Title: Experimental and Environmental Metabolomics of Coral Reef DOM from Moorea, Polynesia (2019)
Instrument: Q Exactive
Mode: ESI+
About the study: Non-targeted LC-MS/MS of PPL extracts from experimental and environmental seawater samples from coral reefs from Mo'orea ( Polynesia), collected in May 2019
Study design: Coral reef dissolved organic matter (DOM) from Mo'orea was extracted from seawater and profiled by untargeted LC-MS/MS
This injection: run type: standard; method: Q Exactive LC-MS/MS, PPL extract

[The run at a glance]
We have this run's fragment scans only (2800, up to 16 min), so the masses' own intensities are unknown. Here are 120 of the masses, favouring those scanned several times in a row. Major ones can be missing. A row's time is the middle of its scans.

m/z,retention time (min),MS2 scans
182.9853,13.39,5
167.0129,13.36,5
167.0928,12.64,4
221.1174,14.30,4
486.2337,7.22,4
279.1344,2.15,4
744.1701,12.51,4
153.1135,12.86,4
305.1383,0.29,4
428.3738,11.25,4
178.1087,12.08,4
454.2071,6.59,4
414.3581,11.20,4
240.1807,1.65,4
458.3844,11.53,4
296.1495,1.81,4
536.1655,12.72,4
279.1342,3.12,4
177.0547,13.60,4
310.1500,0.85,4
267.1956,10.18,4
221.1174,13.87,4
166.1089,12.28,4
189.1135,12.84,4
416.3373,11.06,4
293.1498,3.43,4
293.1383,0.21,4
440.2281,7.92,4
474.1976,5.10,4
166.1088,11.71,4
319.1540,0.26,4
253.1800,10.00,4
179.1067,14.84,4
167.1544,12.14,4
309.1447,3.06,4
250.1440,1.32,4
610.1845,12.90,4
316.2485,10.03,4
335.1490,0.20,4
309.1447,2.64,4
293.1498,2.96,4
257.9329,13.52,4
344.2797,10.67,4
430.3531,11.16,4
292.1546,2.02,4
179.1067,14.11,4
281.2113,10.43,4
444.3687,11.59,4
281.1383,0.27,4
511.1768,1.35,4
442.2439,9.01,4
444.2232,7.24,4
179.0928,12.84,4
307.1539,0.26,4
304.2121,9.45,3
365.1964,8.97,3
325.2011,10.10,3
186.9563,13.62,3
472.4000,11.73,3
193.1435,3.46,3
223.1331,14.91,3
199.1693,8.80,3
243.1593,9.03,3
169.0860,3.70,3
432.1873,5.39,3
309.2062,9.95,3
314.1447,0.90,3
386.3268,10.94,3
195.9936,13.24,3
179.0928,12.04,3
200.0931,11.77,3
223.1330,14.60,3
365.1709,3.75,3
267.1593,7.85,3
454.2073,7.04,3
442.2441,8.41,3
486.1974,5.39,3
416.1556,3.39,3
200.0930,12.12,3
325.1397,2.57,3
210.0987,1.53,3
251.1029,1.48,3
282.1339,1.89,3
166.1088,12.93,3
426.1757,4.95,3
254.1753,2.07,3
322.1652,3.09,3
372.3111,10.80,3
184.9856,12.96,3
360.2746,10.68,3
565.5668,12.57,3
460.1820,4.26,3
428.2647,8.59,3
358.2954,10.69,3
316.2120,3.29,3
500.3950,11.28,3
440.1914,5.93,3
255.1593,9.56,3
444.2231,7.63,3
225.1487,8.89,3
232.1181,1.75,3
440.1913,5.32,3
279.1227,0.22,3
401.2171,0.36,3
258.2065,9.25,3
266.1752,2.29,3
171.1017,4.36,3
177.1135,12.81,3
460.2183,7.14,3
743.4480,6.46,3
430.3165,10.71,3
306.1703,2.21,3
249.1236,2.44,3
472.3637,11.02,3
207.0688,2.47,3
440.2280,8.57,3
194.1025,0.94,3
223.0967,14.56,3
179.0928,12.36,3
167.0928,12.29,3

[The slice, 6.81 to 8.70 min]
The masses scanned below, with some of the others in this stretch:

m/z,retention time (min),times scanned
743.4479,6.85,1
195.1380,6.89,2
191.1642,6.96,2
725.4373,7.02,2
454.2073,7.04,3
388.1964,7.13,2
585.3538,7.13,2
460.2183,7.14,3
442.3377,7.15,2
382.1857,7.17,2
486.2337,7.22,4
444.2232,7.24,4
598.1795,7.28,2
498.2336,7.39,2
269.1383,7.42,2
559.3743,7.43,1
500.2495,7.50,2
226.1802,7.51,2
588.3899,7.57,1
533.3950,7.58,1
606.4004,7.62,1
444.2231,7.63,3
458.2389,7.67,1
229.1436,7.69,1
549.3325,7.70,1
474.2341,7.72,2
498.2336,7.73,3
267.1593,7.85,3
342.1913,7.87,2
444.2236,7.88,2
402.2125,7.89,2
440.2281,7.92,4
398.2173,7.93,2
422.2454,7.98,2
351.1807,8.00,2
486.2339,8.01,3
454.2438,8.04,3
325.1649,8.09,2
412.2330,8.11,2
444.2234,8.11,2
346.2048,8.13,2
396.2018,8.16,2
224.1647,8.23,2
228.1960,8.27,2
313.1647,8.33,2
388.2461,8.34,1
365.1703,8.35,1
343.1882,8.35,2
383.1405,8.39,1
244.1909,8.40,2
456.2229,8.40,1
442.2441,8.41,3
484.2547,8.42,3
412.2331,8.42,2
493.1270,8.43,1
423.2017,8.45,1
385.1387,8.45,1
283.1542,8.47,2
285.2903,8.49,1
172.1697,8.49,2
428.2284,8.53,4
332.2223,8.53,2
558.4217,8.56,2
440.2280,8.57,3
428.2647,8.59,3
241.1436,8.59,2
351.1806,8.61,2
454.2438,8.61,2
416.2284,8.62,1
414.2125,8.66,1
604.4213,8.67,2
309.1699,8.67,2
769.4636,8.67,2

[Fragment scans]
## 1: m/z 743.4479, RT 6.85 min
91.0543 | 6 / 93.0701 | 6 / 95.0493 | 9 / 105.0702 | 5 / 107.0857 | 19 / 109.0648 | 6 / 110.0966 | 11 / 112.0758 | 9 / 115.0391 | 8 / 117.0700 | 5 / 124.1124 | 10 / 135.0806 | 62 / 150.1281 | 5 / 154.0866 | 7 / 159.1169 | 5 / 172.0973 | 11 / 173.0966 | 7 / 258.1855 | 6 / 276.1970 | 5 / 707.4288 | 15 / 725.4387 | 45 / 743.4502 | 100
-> Best ion formula, uncertain: C41H63N2O10+.
Assigned peaks: 91.0543 = C7H7+; 93.0701 = C7H9+; 95.0493 = C6H7O+; 105.0702 = C8H9+; 107.0857 = C8H11+; 109.0648 = C7H9O+; 110.0966 = C7H12N+; 112.0758 = C6H10NO+; 115.0391 = C5H7O3+; 117.0700 = C9H9+; 124.1124 = C8H14N+; 135.0806 = C9H11O+; 150.1281 = C10H16N+; 154.0866 = C8H12NO2+; 159.1169 = C12H15+; 172.0973 = C8H14NO3+; 173.0966 = C12H13O+; 258.1855 = C17H24NO+; 276.1970 = C17H26NO2+; 707.4288 = C41H59N2O8+; 725.4387 = C41H61N2O9+; 743.4502 = C41H63N2O10+ (precursor)

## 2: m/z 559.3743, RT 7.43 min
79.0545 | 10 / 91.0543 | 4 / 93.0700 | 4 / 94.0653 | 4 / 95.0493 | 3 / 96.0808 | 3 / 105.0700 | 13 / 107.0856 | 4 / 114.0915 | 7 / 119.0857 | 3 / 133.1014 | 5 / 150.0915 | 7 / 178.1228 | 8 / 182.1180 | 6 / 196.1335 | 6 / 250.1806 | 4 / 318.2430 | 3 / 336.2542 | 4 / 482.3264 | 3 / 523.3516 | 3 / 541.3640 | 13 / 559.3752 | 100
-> Ion formula C32H51N2O6+; adduct and structure open.
Assigned peaks: 79.0545 = C6H7+; 91.0543 = C7H7+; 93.0700 = C7H9+; 94.0653 = C6H8N+; 95.0493 = C6H7O+; 96.0808 = C6H10N+; 105.0700 = C8H9+; 107.0856 = C8H11+; 114.0915 = C6H12NO+; 119.0857 = C9H11+; 133.1014 = C10H13+; 150.0915 = C9H12NO+; 178.1228 = C11H16NO+; 182.1180 = C10H16NO2+; 196.1335 = C11H18NO2+; 250.1806 = C15H24NO2+; 318.2430 = C20H32NO2+; 336.2542 = C20H34NO3+; 482.3264 = C30H44NO4+; 541.3640 = C32H49N2O5+; 559.3752 = C32H51N2O6+ (precursor)

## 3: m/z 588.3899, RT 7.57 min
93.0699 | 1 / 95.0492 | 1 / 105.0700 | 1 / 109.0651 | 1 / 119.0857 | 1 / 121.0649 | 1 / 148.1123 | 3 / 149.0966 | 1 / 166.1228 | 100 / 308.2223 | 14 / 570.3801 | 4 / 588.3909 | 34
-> Ion formula C34H54NO7+; adduct and structure open.
Assigned peaks: 166.1228 = C10H16NO+; 308.2223 = C18H30NO3+; 588.3909 = C34H54NO7+ (precursor)

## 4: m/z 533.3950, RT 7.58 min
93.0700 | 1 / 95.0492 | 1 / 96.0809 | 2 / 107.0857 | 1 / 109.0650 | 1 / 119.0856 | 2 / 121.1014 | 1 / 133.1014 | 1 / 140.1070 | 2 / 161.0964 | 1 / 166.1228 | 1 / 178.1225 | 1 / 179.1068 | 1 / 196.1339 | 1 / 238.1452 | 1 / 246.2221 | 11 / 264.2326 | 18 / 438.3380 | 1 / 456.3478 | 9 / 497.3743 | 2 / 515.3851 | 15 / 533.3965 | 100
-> Ion formula C31H53N2O5+; adduct and structure open.
Assigned peaks: 93.0700 = C7H9+; 95.0492 = C6H7O+; 96.0809 = C6H10N+; 107.0857 = C8H11+; 109.0650 = C7H9O+; 119.0856 = C9H11+; 121.1014 = C9H13+; 133.1014 = C10H13+; 140.1070 = C8H14NO+; 161.0964 = C11H13O+; 166.1228 = C10H16NO+; 178.1225 = C11H16NO+; 179.1068 = C11H15O2+; 196.1339 = C11H18NO2+; 246.2221 = C17H28N+; 264.2326 = C17H30NO+; 438.3380 = C29H44NO2+; 456.3478 = C29H46NO3+; 497.3743 = C31H49N2O3+; 515.3851 = C31H51N2O4+; 533.3965 = C31H53N2O5+ (precursor)

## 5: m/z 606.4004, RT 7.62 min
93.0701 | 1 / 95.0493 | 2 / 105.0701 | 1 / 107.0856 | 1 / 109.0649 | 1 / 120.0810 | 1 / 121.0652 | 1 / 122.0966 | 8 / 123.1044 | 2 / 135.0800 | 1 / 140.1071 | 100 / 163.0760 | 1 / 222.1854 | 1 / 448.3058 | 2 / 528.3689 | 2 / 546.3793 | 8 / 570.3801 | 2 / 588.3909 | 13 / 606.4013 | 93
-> Best ion formula, uncertain: C34H56NO8+.
Assigned peaks: 122.0966 = C8H12N+; 140.1071 = C8H14NO+; 546.3793 = C32H52NO6+; 588.3909 = C34H54NO7+; 606.4013 = C34H56NO8+ (precursor)

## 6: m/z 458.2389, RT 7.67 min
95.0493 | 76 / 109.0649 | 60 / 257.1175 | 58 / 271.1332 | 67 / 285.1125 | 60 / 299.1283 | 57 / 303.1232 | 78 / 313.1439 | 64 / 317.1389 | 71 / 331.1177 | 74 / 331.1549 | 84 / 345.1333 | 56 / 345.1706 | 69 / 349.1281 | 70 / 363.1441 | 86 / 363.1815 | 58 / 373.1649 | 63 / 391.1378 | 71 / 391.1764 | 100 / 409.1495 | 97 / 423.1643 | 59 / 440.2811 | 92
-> Ion C22H36NO9+, likely [M+NH4]+ of C22H32O9; structure open.
Assigned peaks: 95.0493 = C6H7O+; 109.0649 = C7H9O+; 313.1439 = C19H21O4+; 331.1549 = C19H23O5+; 345.1333 = C19H21O6+; 345.1706 = C20H25O5+; 363.1441 = C19H23O7+; 363.1815 = C20H27O6+; 373.1649 = C21H25O6+; 391.1764 = C21H27O7+

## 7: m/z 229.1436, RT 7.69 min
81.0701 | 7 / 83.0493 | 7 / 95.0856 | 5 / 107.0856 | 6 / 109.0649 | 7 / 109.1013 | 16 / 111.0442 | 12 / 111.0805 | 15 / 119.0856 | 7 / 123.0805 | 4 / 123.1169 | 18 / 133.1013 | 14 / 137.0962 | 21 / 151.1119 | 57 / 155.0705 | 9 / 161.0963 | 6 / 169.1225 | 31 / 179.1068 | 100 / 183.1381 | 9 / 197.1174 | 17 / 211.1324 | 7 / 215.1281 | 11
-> Ion C12H21O4+, likely [M+H]+ of C12H20O4; structure open.
Assigned peaks: 81.0701 = C6H9+; 83.0493 = C5H7O+; 95.0856 = C7H11+; 107.0856 = C8H11+; 109.0649 = C7H9O+; 109.1013 = C8H13+; 111.0442 = C6H7O2+; 111.0805 = C7H11O+; 119.0856 = C9H11+; 123.0805 = C8H11O+; 123.1169 = C9H15+; 133.1013 = C10H13+; 137.0962 = C9H13O+; 151.1119 = C10H15O+; 155.0705 = C8H11O3+; 161.0963 = C11H13O+; 169.1225 = C10H17O2+; 179.1068 = C11H15O2+; 183.1381 = C11H19O2+; 197.1174 = C11H17O3+; 211.1324 = C12H19O3+; 215.1281 = C11H19O4+

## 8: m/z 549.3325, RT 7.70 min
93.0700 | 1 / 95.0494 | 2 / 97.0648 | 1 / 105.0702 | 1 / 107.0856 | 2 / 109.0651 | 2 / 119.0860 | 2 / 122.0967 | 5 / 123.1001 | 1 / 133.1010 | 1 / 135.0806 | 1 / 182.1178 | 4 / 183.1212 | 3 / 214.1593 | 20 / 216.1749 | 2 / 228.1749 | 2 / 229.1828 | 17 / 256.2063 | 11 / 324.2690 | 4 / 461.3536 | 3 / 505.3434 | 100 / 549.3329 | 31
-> Mass differences fit CO2 to 505.3434. Formula candidates: C33H45N2O5+ 0.51. The first would be C33H44N2O5 as [M+H]+. Assuming C33H45N2O5+: fragment formulas: 505.3434 C32H45N2O3+, 324.2690 C23H34N+, 256.2063 C18H26N+, 214.1593 C15H20N+, 182.1178 C10H16NO2+, 122.0967 C8H12N+. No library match.

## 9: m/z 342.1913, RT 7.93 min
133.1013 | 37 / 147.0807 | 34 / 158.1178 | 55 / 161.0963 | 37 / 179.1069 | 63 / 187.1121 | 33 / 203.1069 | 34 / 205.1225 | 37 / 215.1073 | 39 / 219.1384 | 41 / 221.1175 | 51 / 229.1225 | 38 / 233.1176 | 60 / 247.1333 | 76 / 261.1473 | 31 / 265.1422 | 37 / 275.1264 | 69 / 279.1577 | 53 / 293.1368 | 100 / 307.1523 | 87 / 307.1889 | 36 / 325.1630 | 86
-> Ion formula C17H28NO6+; adduct and structure open.
Assigned peaks: 133.1013 = C10H13+; 147.0807 = C10H11O+; 158.1178 = C8H16NO2+; 161.0963 = C11H13O+; 179.1069 = C11H15O2+; 187.1121 = C13H15O+; 205.1225 = C13H17O2+; 215.1073 = C14H15O2+; 219.1384 = C14H19O2+; 221.1175 = C13H17O3+; 229.1225 = C15H17O2+; 233.1176 = C14H17O3+; 247.1333 = C15H19O3+

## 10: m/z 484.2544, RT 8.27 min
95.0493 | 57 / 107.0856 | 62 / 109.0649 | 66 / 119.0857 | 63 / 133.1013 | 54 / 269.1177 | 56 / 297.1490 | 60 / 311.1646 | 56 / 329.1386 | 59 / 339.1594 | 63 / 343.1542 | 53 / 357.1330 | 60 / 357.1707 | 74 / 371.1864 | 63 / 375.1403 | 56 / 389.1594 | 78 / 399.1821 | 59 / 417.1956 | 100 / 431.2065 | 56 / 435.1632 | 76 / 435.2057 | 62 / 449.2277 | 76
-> Ion C24H38NO9+, likely [M+NH4]+ of C24H34O9; structure open.
Assigned peaks: 95.0493 = C6H7O+; 107.0856 = C8H11+; 109.0649 = C7H9O+; 119.0857 = C9H11+; 133.1013 = C10H13+; 339.1594 = C21H23O4+; 357.1707 = C21H25O5+; 371.1864 = C22H27O5+; 389.1594 = C21H25O7+; 431.2065 = C24H31O7+

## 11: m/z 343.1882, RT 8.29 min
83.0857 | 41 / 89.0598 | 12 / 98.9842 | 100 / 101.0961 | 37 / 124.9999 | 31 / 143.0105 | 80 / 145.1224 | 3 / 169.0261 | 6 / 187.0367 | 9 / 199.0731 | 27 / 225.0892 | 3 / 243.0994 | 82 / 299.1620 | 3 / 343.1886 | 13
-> Tentatively bis(2-butoxyethyl) 2-hydroxyethyl phosphate, CCCCOCCOP(=O)(OCCO)OCCOCCCC (C14H31O7P, [M+H]+). Class: Organic phosphoric acids and derivatives.
Assigned peaks: 83.0857 = C6H11+; 89.0598 = C4H9O2+; 98.9842 = H4O4P+; 101.0961 = C6H13O+; 124.9999 = C2H6O4P+; 143.0105 = C2H8O5P+; 169.0261 = C4H10O5P+; 187.0367 = C4H12O6P+; 199.0731 = C6H16O5P+; 243.0994 = C8H20O6P+; 343.1886 = C14H32O7P+ (precursor)
Possible structures for C14H31O7P [M+H]+ (probability): bis(2-butoxyethyl) 2-hydroxyethyl phosphate, CCCCOCCOP(=O)(OCCO)OCCOCCCC, p=0.63; CCCCOCCOCCOP(=O)(O)OCCOCCCC (in silico), p=0.05; none of these, p=0.32

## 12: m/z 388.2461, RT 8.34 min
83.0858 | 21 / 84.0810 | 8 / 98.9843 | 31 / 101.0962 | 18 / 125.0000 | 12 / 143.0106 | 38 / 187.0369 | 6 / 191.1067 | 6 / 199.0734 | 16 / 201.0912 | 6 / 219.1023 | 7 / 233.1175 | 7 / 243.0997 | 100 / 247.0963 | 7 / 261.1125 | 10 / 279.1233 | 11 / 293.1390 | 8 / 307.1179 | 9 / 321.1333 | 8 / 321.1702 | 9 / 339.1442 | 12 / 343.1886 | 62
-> Likely calcium adduct ion: CaC15H39N3O4Na+.

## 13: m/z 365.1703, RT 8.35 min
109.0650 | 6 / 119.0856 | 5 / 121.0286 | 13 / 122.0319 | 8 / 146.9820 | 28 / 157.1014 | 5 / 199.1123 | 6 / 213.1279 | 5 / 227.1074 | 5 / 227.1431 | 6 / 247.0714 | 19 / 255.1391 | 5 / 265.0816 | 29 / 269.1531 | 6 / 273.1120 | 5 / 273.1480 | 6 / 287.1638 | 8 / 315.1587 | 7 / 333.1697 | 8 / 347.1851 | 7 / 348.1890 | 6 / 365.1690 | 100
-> Comes out with scan 11, and together they fit one molecule, C14H31O7P, as [M+H]+ there and [M+Na]+ here. Tentatively bis(2-butoxyethyl) 2-hydroxyethyl phosphate, CCCCOCCOP(=O)(OCCO)OCCOCCCC (C14H31O7P, [M+Na]+). Class: Organic phosphoric acids and derivatives. Another ion of the same compound would help confirm this.
Assigned peaks: 109.0650 = C7H9O+; 119.0856 = C9H11+; 121.0286 = C7H5O2+; 146.9820 = C2H5NaO4P+; 157.1014 = C12H13+; 199.1123 = C14H15O+; 247.0714 = C8H17NaO5P+; 265.0816 = C8H19NaO6P+; 365.1690 = C14H31NaO7P+ (precursor)

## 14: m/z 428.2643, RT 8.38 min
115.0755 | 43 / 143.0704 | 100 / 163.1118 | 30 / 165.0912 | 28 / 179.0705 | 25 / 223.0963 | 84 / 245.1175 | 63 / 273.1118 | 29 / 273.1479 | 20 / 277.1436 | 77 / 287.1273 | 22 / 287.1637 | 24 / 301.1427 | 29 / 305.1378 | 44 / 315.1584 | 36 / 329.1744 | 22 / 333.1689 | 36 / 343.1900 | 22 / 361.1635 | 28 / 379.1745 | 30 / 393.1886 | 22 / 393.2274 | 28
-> Ion C22H38NO7+, likely [M+NH4]+ of C22H34O7; structure open.

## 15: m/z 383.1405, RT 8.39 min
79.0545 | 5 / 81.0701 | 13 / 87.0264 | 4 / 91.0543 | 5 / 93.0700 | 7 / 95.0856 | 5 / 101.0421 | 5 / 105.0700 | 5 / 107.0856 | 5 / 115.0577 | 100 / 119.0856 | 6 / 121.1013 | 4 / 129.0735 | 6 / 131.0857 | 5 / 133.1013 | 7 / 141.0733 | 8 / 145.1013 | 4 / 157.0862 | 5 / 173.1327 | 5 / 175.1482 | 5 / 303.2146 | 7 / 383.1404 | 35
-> Small ions: 133.1013 C10H13+, 119.0856 C9H11+, 105.0700 C8H9+, 95.0856 C7H11+, 93.0700 C7H9+, 81.0701 C6H9+. No confident formula. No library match.

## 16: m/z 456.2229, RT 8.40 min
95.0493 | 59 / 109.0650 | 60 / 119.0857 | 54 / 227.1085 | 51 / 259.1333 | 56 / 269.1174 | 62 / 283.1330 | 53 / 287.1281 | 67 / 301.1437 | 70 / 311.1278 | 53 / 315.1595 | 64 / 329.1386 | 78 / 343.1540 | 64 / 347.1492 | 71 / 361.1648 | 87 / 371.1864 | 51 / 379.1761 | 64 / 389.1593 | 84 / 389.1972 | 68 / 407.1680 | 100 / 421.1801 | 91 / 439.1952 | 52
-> Ion C22H34NO9+, likely [M+NH4]+ of C22H30O9; structure open.
Assigned peaks: 95.0493 = C6H7O+; 109.0650 = C7H9O+; 119.0857 = C9H11+; 259.1333 = C16H19O3+; 311.1278 = C19H19O4+; 315.1595 = C19H23O4+; 329.1386 = C19H21O5+; 343.1540 = C20H23O5+; 347.1492 = C19H23O6+; 361.1648 = C20H25O6+; 379.1761 = C20H27O7+; 389.1593 = C21H25O7+

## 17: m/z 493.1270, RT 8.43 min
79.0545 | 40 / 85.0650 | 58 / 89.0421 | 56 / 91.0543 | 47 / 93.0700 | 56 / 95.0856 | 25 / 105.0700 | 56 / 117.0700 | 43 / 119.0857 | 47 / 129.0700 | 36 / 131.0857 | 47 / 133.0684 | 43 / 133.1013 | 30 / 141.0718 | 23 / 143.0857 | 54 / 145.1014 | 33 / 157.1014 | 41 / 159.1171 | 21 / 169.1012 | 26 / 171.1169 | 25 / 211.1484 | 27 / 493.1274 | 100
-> Small ions: 171.1169 C13H15+, 169.1012 C13H13+, 159.1171 C12H15+, 157.1014 C12H13+, 145.1014 C11H13+, 143.0857 C11H11+, 133.1013 C10H13+, 131.0857 C10H11+, 129.0700 C10H9+, 119.0857 C9H11+, 117.0700 C9H9+, 105.0700 C8H9+, 95.0856 C7H11+, 93.0700 C7H9+, 91.0543 C7H7+, 85.0650 C5H9O+, 79.0545 C6H7+. Commonly read as 91.0543 (benzyl or tropylium), though other structures fit. No confident formula. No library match.

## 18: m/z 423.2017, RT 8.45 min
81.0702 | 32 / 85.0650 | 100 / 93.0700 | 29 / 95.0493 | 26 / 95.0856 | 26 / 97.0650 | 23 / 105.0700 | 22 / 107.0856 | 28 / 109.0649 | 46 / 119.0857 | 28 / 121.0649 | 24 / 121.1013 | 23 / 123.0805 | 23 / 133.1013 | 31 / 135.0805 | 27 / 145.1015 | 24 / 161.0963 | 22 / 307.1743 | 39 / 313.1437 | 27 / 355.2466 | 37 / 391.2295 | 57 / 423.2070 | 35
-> Best ion formula, uncertain: C22H31O8+.
Assigned peaks: 81.0702 = C6H9+; 85.0650 = C5H9O+; 93.0700 = C7H9+; 95.0493 = C6H7O+; 95.0856 = C7H11+; 97.0650 = C6H9O+; 105.0700 = C8H9+; 107.0856 = C8H11+; 109.0649 = C7H9O+; 119.0857 = C9H11+; 121.0649 = C8H9O+; 121.1013 = C9H13+; 123.0805 = C8H11O+; 133.1013 = C10H13+; 135.0805 = C9H11O+; 145.1015 = C11H13+; 161.0963 = C11H13O+; 313.1437 = C19H21O4+

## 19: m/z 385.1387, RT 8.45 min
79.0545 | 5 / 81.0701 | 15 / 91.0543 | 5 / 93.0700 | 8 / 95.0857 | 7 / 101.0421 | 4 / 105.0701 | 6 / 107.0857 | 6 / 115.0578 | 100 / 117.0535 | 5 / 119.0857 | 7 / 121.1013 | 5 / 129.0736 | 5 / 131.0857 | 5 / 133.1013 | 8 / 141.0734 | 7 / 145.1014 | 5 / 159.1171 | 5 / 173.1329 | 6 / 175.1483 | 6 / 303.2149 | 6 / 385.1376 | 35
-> Small ions: 173.1329 C13H17+, 133.1013 C10H13+, 131.0857 C10H11+, 119.0857 C9H11+, 107.0857 C8H11+, 105.0701 C8H9+, 95.0857 C7H11+, 93.0700 C7H9+, 91.0543 C7H7+, 81.0701 C6H9+, 79.0545 C6H7+. Formula candidates: C23H26ClOS+ 0.12. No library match.

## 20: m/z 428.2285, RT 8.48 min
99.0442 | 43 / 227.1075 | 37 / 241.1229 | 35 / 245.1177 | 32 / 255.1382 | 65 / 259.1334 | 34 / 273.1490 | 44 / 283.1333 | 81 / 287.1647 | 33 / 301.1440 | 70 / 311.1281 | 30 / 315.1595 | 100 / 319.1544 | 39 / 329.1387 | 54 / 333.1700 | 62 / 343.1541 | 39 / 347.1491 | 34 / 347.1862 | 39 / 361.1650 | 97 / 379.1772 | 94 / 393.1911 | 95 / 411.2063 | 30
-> Ion C21H34NO8+, likely [M+NH4]+ of C21H30O8; structure open.
Assigned peaks: 99.0442 = C5H7O2+; 227.1075 = C15H15O2+; 283.1333 = C18H19O3+; 287.1647 = C18H23O3+; 301.1440 = C18H21O4+; 311.1281 = C19H19O4+; 315.1595 = C19H23O4+; 319.1544 = C18H23O5+; 329.1387 = C19H21O5+; 333.1700 = C19H25O5+; 343.1541 = C20H23O5+; 347.1491 = C19H23O6+; 347.1862 = C20H27O5+; 361.1650 = C20H25O6+; 393.1911 = C21H29O7+

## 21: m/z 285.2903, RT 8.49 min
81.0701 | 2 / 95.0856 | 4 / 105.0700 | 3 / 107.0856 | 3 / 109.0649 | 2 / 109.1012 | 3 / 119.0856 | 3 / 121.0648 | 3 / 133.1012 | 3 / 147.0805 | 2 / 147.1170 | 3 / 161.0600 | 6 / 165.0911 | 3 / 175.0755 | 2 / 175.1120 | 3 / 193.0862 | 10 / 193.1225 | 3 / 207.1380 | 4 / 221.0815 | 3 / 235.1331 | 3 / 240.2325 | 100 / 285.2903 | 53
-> [M+H]+ of C17H36N2O; probably N-[3-(Dimethylamino)propyl]dodecanamide, CCCCCCCCCCCC(=O)NCCCN(C)C or a near isomer.
Assigned peaks: 95.0856 = C7H11+; 240.2325 = C15H30NO+; 285.2903 = C17H37N2O+ (precursor)
Possible structures for C17H36N2O [M+H]+ (probability): N-[3-(Dimethylamino)propyl]dodecanamide, CCCCCCCCCCCC(=O)NCCCN(C)C, p=0.16; none of these, p=0.84

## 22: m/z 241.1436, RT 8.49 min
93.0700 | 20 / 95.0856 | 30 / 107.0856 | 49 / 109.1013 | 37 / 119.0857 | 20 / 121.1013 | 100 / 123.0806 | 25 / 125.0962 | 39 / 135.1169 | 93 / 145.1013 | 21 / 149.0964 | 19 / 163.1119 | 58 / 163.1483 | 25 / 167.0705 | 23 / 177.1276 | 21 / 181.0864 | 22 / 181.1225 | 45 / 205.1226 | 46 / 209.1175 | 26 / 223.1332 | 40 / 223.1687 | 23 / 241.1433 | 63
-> Ion C13H21O4+, likely [M+H]+ of C13H20O4; structure open.
Assigned peaks: 93.0700 = C7H9+; 95.0856 = C7H11+; 107.0856 = C8H11+; 109.1013 = C8H13+; 119.0857 = C9H11+; 121.1013 = C9H13+; 123.0806 = C8H11O+; 125.0962 = C8H13O+; 135.1169 = C10H15+; 145.1013 = C11H13+; 149.0964 = C10H13O+; 163.1119 = C11H15O+; 163.1483 = C12H19+; 167.0705 = C9H11O3+; 177.1276 = C12H17O+; 181.0864 = C10H13O3+; 181.1225 = C11H17O2+; 205.1226 = C13H17O2+; 209.1175 = C12H17O3+; 223.1332 = C13H19O3+; 241.1433 = C13H21O4+ (precursor)

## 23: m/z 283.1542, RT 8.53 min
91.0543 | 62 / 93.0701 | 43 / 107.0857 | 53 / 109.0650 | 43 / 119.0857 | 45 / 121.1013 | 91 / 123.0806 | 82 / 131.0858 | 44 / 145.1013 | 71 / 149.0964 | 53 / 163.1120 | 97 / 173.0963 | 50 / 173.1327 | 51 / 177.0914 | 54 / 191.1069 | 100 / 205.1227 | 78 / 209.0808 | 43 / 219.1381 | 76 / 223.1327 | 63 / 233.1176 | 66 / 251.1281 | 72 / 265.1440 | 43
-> Ion C15H23O5+, likely [M+H]+ of C15H22O5; structure open.
Assigned peaks: 91.0543 = C7H7+; 93.0701 = C7H9+; 107.0857 = C8H11+; 109.0650 = C7H9O+; 119.0857 = C9H11+; 121.1013 = C9H13+; 123.0806 = C8H11O+; 131.0858 = C10H11+; 145.1013 = C11H13+; 149.0964 = C10H13O+; 163.1120 = C11H15O+; 173.0963 = C12H13O+; 173.1327 = C13H17+; 177.0914 = C11H13O2+; 191.1069 = C12H15O2+; 205.1227 = C13H17O2+; 209.0808 = C11H13O4+; 219.1381 = C14H19O2+; 223.1327 = C13H19O3+; 233.1176 = C14H17O3+; 251.1281 = C14H19O4+; 265.1440 = C15H21O4+

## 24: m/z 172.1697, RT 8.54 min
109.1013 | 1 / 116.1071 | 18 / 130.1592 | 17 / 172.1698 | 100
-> Ion C10H22NO+, likely [M+H]+ of C10H21NO; structure open. Class: Carboxylic acids and derivatives.
Assigned peaks: 109.1013 = C8H13+; 116.1071 = C6H14NO+; 130.1592 = C8H20N+; 172.1698 = C10H22NO+ (precursor)
Possible structures for C10H21NO [M+H]+ (probability): N,N-Dibutylacetamide, CCCCN(CCCC)C(C)=O, p=0.17; none of these, p=0.83

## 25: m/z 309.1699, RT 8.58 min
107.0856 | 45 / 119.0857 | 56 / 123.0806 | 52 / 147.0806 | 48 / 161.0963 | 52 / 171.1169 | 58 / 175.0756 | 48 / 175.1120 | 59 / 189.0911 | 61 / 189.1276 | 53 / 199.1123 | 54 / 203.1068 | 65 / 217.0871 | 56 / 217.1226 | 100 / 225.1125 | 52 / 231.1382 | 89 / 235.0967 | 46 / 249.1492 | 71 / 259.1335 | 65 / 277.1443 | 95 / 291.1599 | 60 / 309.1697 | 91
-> Ion formula C17H25O5+; adduct and structure open.
Assigned peaks: 107.0856 = C8H11+; 119.0857 = C9H11+; 123.0806 = C8H11O+; 147.0806 = C10H11O+; 161.0963 = C11H13O+; 171.1169 = C13H15+; 175.0756 = C11H11O2+; 175.1120 = C12H15O+; 189.0911 = C12H13O2+; 189.1276 = C13H17O+; 199.1123 = C14H15O+; 203.1068 = C13H15O2+; 217.1226 = C14H17O2+; 225.1125 = C12H17O4+; 231.1382 = C15H19O2+; 235.0967 = C13H15O4+; 249.1492 = C15H21O3+; 259.1335 = C16H19O3+; 277.1443 = C16H21O4+; 291.1599 = C17H23O4+; 309.1697 = C17H25O5+ (precursor)

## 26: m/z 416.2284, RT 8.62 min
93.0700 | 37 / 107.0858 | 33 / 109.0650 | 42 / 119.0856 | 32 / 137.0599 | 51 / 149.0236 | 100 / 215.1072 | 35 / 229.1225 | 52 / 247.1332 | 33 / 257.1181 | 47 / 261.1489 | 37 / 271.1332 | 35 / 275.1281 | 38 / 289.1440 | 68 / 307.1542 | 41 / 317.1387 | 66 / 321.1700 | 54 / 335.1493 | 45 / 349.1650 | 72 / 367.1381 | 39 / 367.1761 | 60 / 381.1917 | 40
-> Ion C20H34NO8+, likely [M+NH4]+ of C20H30O8; structure open.
Assigned peaks: 93.0700 = C7H9+; 107.0858 = C8H11+; 109.0650 = C7H9O+; 119.0856 = C9H11+; 137.0599 = C8H9O2+; 149.0236 = C8H5O3+; 215.1072 = C14H15O2+; 271.1332 = C17H19O3+; 289.1440 = C17H21O4+; 307.1542 = C17H23O5+; 317.1387 = C18H21O5+; 321.1700 = C18H25O5+; 335.1493 = C18H23O6+; 349.1650 = C19H25O6+; 367.1761 = C19H27O7+; 381.1917 = C20H29O7+

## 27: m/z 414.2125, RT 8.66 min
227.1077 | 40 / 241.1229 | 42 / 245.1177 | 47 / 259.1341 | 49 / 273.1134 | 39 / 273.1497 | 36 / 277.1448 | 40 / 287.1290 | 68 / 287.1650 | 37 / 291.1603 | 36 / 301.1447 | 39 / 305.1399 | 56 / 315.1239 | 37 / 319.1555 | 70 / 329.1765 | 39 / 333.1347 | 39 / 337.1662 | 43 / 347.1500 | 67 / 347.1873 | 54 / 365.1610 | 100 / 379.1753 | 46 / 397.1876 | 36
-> Ion C20H32NO8+, likely [M+NH4]+ of C20H28O8; structure open.
Assigned peaks: 227.1077 = C15H15O2+; 273.1497 = C17H21O3+; 287.1290 = C17H19O4+; 287.1650 = C18H23O3+; 291.1603 = C17H23O4+; 301.1447 = C18H21O4+; 315.1239 = C18H19O5+; 347.1500 = C19H23O6+; 379.1753 = C20H27O7+

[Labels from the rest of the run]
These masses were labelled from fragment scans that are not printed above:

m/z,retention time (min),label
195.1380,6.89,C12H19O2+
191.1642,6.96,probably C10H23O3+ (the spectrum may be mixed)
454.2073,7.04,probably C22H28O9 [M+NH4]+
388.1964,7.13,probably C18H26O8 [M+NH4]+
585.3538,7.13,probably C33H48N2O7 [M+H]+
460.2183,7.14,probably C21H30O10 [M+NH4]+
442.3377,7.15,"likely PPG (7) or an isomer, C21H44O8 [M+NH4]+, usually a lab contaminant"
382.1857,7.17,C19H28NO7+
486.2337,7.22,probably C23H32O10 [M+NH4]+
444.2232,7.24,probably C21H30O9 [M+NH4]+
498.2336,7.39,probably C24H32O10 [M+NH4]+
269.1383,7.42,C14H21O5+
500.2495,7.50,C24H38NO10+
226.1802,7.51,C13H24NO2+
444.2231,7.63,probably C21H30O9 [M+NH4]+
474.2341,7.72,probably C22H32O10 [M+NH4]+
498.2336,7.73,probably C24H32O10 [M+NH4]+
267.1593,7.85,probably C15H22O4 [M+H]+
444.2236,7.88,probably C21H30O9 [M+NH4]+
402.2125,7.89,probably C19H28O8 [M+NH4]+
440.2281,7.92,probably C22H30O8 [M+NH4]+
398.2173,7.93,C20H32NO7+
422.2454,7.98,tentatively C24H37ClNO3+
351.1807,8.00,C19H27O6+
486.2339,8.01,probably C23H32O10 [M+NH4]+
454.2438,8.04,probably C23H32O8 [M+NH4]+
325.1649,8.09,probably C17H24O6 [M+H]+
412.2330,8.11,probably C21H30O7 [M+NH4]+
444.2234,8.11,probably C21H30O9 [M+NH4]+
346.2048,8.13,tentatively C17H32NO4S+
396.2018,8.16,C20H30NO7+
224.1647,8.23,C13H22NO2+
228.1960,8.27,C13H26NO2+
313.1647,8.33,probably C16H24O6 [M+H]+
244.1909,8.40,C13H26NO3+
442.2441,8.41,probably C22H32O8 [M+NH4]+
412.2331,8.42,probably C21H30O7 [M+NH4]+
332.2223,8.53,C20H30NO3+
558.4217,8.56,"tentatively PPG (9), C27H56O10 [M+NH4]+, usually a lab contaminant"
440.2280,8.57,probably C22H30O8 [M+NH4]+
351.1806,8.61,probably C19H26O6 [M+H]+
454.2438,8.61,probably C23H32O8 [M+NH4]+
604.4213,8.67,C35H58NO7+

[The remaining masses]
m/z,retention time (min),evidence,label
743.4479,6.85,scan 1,tentatively C41H63N2O10+
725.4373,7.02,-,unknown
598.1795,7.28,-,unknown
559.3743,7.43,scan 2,C32H51N2O6+
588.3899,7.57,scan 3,C34H54NO7+
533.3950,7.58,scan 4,C31H53N2O5+
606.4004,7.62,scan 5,tentatively C34H56NO8+
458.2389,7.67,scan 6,probably C22H32O9 [M+NH4]+
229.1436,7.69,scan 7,probably C12H20O4 [M+H]+
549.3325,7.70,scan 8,unknown
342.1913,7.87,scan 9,C17H28NO6+
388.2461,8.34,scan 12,probably a calcium adduct ion
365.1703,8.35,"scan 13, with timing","probably [M+Na]+ of the molecule that gives 343.1882 (tentatively bis(2-butoxyethyl) 2-hydroxyethyl phosphate), usually a lab contaminant"
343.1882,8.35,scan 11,"tentatively bis(2-butoxyethyl) 2-hydroxyethyl phosphate, C14H31O7P [M+H]+, usually a lab contaminant"
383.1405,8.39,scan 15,unknown
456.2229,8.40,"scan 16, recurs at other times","probably C22H30O9 [M+NH4]+ (perhaps background, or a peak's tail)"
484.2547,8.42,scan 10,probably C24H34O9 [M+NH4]+
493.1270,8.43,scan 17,unknown
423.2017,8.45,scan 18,tentatively C22H31O8+
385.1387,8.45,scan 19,unknown
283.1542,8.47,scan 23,probably C15H22O5 [M+H]+
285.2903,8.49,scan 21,"likely N-[3-(Dimethylamino)propyl]dodecanamide or an isomer, C17H36N2O [M+H]+, usually a lab contaminant"
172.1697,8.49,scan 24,probably C10H21NO [M+H]+
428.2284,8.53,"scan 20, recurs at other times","probably C21H30O8 [M+NH4]+ (perhaps background, or a peak's tail)"
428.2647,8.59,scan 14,probably C22H34O7 [M+NH4]+
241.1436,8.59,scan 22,probably C13H20O4 [M+H]+
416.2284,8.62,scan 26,probably C20H30O8 [M+NH4]+
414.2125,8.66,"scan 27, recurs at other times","probably C20H28O8 [M+NH4]+ (perhaps background, or a peak's tail)"
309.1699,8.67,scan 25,C17H25O5+
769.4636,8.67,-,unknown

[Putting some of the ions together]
- At 8.35 min, 2 masses probably come from one molecule, tentatively bis(2-butoxyethyl) 2-hydroxyethyl phosphate (C14H31O7P), usually a lab contaminant: 343.1882 [M+H]+ and 365.1703 [M+Na]+.